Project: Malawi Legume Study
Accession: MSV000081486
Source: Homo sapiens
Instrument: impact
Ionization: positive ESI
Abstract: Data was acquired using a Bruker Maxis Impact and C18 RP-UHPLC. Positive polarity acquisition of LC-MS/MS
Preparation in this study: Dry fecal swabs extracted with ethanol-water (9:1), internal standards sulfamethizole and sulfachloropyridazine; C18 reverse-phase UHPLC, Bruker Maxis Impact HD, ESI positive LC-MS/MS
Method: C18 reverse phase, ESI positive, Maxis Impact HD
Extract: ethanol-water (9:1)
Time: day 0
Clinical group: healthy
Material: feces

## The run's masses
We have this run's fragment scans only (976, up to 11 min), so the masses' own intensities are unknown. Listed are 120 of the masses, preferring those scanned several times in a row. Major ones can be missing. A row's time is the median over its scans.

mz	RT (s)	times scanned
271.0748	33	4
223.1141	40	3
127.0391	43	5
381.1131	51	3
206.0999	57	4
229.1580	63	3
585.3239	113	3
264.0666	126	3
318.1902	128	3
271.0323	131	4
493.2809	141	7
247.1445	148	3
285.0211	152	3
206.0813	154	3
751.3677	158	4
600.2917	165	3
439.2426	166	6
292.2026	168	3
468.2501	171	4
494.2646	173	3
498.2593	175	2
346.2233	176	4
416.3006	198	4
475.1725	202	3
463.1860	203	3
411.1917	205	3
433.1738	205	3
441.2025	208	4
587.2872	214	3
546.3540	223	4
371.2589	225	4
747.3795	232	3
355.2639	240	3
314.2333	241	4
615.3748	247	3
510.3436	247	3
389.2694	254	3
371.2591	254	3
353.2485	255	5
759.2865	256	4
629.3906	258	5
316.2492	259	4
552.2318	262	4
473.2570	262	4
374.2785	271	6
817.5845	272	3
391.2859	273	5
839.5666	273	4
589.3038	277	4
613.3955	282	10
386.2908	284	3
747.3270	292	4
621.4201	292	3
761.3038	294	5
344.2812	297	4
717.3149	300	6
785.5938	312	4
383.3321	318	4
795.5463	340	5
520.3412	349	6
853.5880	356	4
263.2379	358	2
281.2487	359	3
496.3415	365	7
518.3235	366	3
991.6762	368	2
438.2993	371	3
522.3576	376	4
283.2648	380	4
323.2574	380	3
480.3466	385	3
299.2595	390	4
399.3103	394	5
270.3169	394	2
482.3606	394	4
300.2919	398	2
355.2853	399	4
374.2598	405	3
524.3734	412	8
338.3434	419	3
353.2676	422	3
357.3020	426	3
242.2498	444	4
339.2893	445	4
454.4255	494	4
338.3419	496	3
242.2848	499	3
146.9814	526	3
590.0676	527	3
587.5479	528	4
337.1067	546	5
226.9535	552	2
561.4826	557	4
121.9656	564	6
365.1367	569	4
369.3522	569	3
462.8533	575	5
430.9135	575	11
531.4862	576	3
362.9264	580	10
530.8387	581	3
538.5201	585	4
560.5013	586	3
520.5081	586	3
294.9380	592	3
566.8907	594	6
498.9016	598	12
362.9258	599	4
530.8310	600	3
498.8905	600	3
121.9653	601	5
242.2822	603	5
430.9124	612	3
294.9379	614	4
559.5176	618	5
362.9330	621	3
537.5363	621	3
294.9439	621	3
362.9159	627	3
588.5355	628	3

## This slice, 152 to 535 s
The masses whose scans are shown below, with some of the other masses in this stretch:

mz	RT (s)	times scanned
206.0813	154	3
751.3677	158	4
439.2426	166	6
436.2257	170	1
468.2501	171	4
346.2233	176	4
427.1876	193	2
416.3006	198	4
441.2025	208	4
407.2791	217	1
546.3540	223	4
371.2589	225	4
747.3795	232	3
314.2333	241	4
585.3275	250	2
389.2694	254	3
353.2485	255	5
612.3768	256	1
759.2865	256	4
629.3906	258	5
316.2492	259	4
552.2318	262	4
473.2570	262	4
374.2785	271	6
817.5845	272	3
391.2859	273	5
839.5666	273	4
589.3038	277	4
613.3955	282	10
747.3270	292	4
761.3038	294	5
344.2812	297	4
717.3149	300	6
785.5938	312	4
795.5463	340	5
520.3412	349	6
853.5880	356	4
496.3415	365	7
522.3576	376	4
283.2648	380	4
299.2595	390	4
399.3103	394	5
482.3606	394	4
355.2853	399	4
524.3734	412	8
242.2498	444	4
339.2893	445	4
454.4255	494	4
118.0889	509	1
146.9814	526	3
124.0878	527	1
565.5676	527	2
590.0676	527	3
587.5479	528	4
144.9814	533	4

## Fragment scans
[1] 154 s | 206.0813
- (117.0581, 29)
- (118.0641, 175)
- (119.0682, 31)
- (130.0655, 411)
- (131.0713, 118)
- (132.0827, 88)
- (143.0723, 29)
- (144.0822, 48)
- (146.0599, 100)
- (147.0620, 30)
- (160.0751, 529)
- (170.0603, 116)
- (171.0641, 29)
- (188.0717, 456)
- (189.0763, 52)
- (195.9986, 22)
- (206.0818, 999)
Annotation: Indolelactic acid, C11H11NO3, [M+H]+, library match (level 2). SMILES O=C(O)C(O)Cc1c[nH]c2ccccc12.
Assigned peaks:
206.0818 C11H12NO3+ (precursor)
188.0717 C11H10NO2+
170.0603 C11H8NO+
160.0751 C10H10NO+
146.0599 C9H8NO+
144.0822 C10H10N+
130.0655 C9H8N+ indolylmethyl (quinolinium)
118.0641 C8H8N+ (*c1c[nH]c2ccccc12)

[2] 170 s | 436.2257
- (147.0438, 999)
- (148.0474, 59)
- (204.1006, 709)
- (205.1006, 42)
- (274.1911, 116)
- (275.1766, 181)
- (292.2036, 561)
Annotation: Composition C25H30N3O4+; not identified further.
Assigned peaks:
275.1766 C16H23N2O2+
274.1911 C16H24N3O+
205.1006 C16H13+
204.1006 C12H14NO2+
147.0438 C9H7O2+

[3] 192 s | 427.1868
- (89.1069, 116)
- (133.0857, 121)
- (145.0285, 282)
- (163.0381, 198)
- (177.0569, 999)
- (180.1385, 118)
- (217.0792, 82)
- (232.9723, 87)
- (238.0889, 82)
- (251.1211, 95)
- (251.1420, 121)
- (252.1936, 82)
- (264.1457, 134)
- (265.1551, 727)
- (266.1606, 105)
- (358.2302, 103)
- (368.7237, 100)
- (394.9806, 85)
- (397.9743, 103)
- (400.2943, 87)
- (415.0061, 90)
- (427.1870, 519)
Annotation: Likely formula C23H26N2O6 ([M+H]+, ion C23H27N2O6+).
Candidates for C23H26N2O6 [M+H]+, with the chance of each:
COc1cc(C=CC(=O)NCCCCNC(=O)C=Cc2ccc(O)c(O)c2)ccc1O (in silico), p=0.09
COc1cc(C=CC(=O)NCCCNC(=O)C=Cc2ccc(O)c(OC)c2)ccc1O, p=0.08
COc1cc(C=CC(=O)NCCCCNC(=O)C=Cc2ccc(O)cc2O)ccc1O (in silico), p=0.06
not listed, p=0.77
Assigned peaks:
427.1870 C23H27N2O6+ (precursor)
265.1551 C14H21N2O3+
251.1420 C18H19O+
180.1385 C11H18NO+
163.0381 C9H7O3+
145.0285 C9H5O2+
89.1069 C4H13N2+

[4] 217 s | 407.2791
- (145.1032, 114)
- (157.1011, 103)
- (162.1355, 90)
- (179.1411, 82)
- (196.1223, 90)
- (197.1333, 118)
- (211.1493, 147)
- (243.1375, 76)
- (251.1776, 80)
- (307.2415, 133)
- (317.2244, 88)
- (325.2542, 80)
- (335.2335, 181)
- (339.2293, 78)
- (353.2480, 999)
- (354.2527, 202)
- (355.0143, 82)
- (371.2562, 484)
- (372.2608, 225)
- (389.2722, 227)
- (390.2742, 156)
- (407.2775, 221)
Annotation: Likely formula C24H38O5 ([M+H]+, ion C24H39O5+). Likely class: Steroids and steroid derivatives.
Assigned peaks:
407.2775 C24H39O5+ (precursor)
371.2562 C24H35O3+
353.2480 C24H33O2+
339.2293 C23H31O2+
325.2542 C23H33O+
317.2244 C24H29+
307.2415 C23H31+
211.1493 C16H19+
197.1333 C15H17+
157.1011 C12H13+

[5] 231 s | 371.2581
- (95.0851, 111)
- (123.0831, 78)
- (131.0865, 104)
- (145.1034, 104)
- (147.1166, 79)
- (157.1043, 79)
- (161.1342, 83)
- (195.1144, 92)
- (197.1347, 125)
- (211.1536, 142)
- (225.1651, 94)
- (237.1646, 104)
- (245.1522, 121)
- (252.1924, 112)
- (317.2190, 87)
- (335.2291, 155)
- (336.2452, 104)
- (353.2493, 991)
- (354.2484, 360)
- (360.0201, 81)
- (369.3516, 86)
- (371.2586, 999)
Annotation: Composition C24H35O3+; not identified further.
Assigned peaks:
371.2586 C24H35O3+ (precursor)
353.2493 C24H33O2+
245.1522 C16H21O2+
237.1646 C18H21+
225.1651 C17H21+
147.1166 C11H15+
131.0865 C10H11+
95.0851 C7H11+

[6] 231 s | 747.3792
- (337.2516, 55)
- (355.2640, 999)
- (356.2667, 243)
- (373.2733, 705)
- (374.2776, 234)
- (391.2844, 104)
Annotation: Composition C36H59O16+; not identified further. Likely class: Steroids and steroid derivatives.
Assigned peaks:
391.2844 C24H39O4+
373.2733 C24H37O3+
355.2640 C24H35O2+
337.2516 C24H33O+

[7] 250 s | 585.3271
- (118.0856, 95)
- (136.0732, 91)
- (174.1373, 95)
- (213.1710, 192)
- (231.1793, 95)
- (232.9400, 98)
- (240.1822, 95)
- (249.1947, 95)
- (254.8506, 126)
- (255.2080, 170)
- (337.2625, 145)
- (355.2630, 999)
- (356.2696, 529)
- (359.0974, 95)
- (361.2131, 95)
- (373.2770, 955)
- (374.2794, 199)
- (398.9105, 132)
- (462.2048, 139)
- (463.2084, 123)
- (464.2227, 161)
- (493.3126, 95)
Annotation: Composition C30H49O11+; not identified further. Likely class: Steroids and steroid derivatives.
Assigned peaks:
493.3126 C28H45O7+
373.2770 C24H37O3+
359.0974 C15H19O10+
355.2630 C24H35O2+

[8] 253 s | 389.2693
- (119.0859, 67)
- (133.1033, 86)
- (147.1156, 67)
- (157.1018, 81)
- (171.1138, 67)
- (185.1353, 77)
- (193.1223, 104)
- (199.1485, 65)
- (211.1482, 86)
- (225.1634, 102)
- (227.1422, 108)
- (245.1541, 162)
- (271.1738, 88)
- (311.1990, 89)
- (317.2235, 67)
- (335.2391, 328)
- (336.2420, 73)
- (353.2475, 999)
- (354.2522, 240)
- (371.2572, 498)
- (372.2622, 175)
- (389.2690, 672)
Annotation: Composition C24H37O4+; not identified further. Likely class: Steroids and steroid derivatives.
Assigned peaks:
389.2690 C24H37O4+ (precursor)
371.2572 C24H35O3+
353.2475 C24H33O2+
335.2391 C24H31O+
311.1990 C21H27O2+
245.1541 C16H21O2+
227.1422 C16H19O+
225.1634 C17H21+
211.1482 C16H19+
199.1485 C15H19+
193.1223 C12H17O2+
157.1018 C12H13+
147.1156 C11H15+
119.0859 C9H11+

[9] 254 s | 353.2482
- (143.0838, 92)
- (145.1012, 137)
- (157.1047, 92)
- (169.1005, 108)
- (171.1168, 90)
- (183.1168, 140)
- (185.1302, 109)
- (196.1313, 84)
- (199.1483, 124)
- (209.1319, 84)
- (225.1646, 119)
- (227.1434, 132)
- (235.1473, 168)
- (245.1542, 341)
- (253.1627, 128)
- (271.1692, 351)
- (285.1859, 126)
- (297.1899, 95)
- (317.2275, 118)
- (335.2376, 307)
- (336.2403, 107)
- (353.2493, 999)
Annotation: Composition C24H33O2+; not identified further. Likely class: Steroids and steroid derivatives. May be an in-source fragment.
Assigned peaks:
353.2493 C24H33O2+ (precursor)
335.2376 C24H31O+
317.2275 C24H29+
285.1859 C19H25O2+
271.1692 C18H23O2+
245.1542 C16H21O2+
235.1473 C18H19+
227.1434 C16H19O+
225.1646 C17H21+
209.1319 C16H17+
199.1483 C15H19+
183.1168 C14H15+
171.1168 C13H15+
169.1005 C13H13+
145.1012 C11H13+

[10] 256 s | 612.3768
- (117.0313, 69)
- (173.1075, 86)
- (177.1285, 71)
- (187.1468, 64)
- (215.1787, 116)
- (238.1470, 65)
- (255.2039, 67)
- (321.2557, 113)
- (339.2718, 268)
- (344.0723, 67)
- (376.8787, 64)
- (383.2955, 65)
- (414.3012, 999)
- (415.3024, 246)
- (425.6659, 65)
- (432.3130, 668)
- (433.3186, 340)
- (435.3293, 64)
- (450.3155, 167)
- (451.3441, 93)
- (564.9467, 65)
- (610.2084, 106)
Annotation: Likely formula C32H53NO10 ([M+H]+, ion C32H54NO10+).
Candidates for C32H53NO10 [M+H]+, with the chance of each:
CC(CCC(=O)NCC(=O)O)C1CCC2C3C(O)CC4CC(OC5OC(CO)C(O)C(O)C5O)CCC4(C)C3CCC12C (in silico), p=0.07
CC(CCC(=O)NCC(=O)O)C1CCC2C3CCC4CC(OC5OC(CO)C(O)C(O)C5O)CCC4(C)C3CC(O)C12C, p=0.07
not listed, p=0.86
Assigned peaks:
451.3441 C27H47O5+
432.3130 C26H42NO4+
414.3012 C26H40NO3+
383.2955 C26H39O2+
321.2557 C24H33+
215.1787 C16H23+
187.1468 C14H19+
177.1285 C12H17O+

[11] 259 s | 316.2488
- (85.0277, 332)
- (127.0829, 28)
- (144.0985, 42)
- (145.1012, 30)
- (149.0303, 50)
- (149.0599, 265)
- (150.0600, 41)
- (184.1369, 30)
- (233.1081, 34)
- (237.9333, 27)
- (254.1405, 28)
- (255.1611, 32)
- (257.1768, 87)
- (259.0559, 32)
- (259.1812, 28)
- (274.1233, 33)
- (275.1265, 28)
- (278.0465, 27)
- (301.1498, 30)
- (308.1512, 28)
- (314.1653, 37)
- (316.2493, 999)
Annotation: Composition C17H34NO4+; not identified further.
Assigned peaks:
316.2493 C17H34NO4+ (precursor)
257.1768 C14H25O4+
149.0599 C9H9O2+
145.1012 C11H13+
85.0277 C4H5O2+

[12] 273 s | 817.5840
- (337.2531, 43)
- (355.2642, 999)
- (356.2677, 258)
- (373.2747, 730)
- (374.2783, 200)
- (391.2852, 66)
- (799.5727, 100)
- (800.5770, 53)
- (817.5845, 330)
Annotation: Composition C48H81O10+; not identified further. Likely class: Steroids and steroid derivatives.
Assigned peaks:
817.5845 C48H81O10+ (precursor)
799.5727 C48H79O9+
391.2852 C24H39O4+
373.2747 C24H37O3+
355.2642 C24H35O2+
337.2531 C24H33O+

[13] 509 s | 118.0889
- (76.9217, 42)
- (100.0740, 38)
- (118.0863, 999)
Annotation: Tentative composition C5H12NO2+.

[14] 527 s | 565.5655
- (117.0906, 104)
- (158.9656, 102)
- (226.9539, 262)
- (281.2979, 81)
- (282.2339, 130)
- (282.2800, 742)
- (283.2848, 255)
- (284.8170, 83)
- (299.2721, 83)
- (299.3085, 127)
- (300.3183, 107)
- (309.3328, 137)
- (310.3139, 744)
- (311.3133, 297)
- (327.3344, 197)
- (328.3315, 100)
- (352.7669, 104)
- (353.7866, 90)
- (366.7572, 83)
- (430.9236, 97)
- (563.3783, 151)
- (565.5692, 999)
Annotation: Composition C36H73N2O2+; not identified further. A better scan would help confirm this.

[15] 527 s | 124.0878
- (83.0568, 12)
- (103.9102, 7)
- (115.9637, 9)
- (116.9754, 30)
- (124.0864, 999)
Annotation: Tentative composition C6H10N3+. A better scan would help confirm this.

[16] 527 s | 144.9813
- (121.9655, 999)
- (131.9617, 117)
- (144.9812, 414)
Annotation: Likely inorganic or metal-containing ion.

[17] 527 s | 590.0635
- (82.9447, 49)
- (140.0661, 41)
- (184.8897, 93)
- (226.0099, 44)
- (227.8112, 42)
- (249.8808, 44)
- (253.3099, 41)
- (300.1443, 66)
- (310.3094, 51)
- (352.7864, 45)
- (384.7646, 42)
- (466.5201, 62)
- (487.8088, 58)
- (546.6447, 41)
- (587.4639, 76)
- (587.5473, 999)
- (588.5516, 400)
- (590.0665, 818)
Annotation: Likely inorganic or metal-containing ion. A better scan would help confirm this.

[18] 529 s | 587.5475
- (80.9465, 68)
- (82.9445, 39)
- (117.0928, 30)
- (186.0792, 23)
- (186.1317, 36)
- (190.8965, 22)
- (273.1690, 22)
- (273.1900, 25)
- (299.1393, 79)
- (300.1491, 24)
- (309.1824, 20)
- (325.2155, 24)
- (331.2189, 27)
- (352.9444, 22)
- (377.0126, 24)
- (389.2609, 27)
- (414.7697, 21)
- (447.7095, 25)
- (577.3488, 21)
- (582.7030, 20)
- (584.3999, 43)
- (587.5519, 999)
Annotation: Tentative composition C36H72N2NaO2+. This ion alone may not settle the call.

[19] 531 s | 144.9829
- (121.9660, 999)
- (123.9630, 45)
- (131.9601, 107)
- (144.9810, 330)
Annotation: Likely inorganic or metal-containing ion.

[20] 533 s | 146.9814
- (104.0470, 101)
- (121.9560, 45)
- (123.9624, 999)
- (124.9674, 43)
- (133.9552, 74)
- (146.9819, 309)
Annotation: Likely inorganic or metal-containing ion.

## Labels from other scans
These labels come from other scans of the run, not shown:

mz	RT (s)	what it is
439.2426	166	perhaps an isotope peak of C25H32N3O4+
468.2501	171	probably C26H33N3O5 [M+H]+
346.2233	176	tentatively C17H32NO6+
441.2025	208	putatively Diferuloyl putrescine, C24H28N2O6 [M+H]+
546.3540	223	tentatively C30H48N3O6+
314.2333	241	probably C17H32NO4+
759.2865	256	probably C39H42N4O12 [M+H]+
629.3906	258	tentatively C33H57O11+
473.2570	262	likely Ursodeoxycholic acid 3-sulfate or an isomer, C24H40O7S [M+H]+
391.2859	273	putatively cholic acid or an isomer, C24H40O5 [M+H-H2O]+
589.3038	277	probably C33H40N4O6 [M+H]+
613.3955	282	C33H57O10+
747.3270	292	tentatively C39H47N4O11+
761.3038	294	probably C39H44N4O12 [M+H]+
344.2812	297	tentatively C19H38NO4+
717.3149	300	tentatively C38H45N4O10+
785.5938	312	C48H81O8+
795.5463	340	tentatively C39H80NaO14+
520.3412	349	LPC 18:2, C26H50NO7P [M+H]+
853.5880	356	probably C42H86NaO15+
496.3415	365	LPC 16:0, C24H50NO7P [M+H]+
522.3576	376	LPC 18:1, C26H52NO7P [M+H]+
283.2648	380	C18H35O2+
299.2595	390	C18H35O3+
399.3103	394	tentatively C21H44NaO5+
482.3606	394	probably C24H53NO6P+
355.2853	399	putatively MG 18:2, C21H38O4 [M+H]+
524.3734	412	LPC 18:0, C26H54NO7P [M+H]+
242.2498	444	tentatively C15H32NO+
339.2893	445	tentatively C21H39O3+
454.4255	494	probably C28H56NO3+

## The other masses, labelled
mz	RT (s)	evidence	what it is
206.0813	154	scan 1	putatively Indolelactic acid, C11H11NO3 [M+H]+
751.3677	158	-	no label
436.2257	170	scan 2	C25H30N3O4+
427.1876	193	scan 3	probably C23H26N2O6 [M+H]+
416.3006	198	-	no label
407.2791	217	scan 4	probably C24H38O5 [M+H]+
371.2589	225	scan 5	C24H35O3+
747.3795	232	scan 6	C36H59O16+
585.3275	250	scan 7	C30H49O11+
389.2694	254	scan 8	C24H37O4+
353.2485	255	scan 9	C24H33O2+
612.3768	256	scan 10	probably C32H53NO10 [M+H]+
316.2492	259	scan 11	C17H34NO4+
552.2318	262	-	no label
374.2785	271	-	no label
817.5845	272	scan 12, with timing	probably [2M+H]+ of the molecule that gives 391.2859 (putatively cholic acid or an isomer)
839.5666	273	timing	probably [2M+Na]+ of the molecule that gives 391.2859 (putatively cholic acid or an isomer)
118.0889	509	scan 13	tentatively C5H12NO2+
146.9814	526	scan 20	probably an inorganic or metal-containing ion
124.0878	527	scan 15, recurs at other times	tentatively C6H10N3+ (perhaps background, or a peak's tail)
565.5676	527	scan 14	probably C36H73N2O2+
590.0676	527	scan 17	probably an inorganic or metal-containing ion
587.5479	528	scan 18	tentatively C36H72N2NaO2+
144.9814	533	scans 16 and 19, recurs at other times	probably an inorganic or metal-containing ion (perhaps background, or a peak's tail)

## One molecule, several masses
- At 273 s, 3 masses probably come from one molecule, putatively cholic acid or an isomer (C24H40O5): 391.2859 [M+H-H2O]+, 817.5845 [2M+H]+ and 839.5666 [2M+Na]+.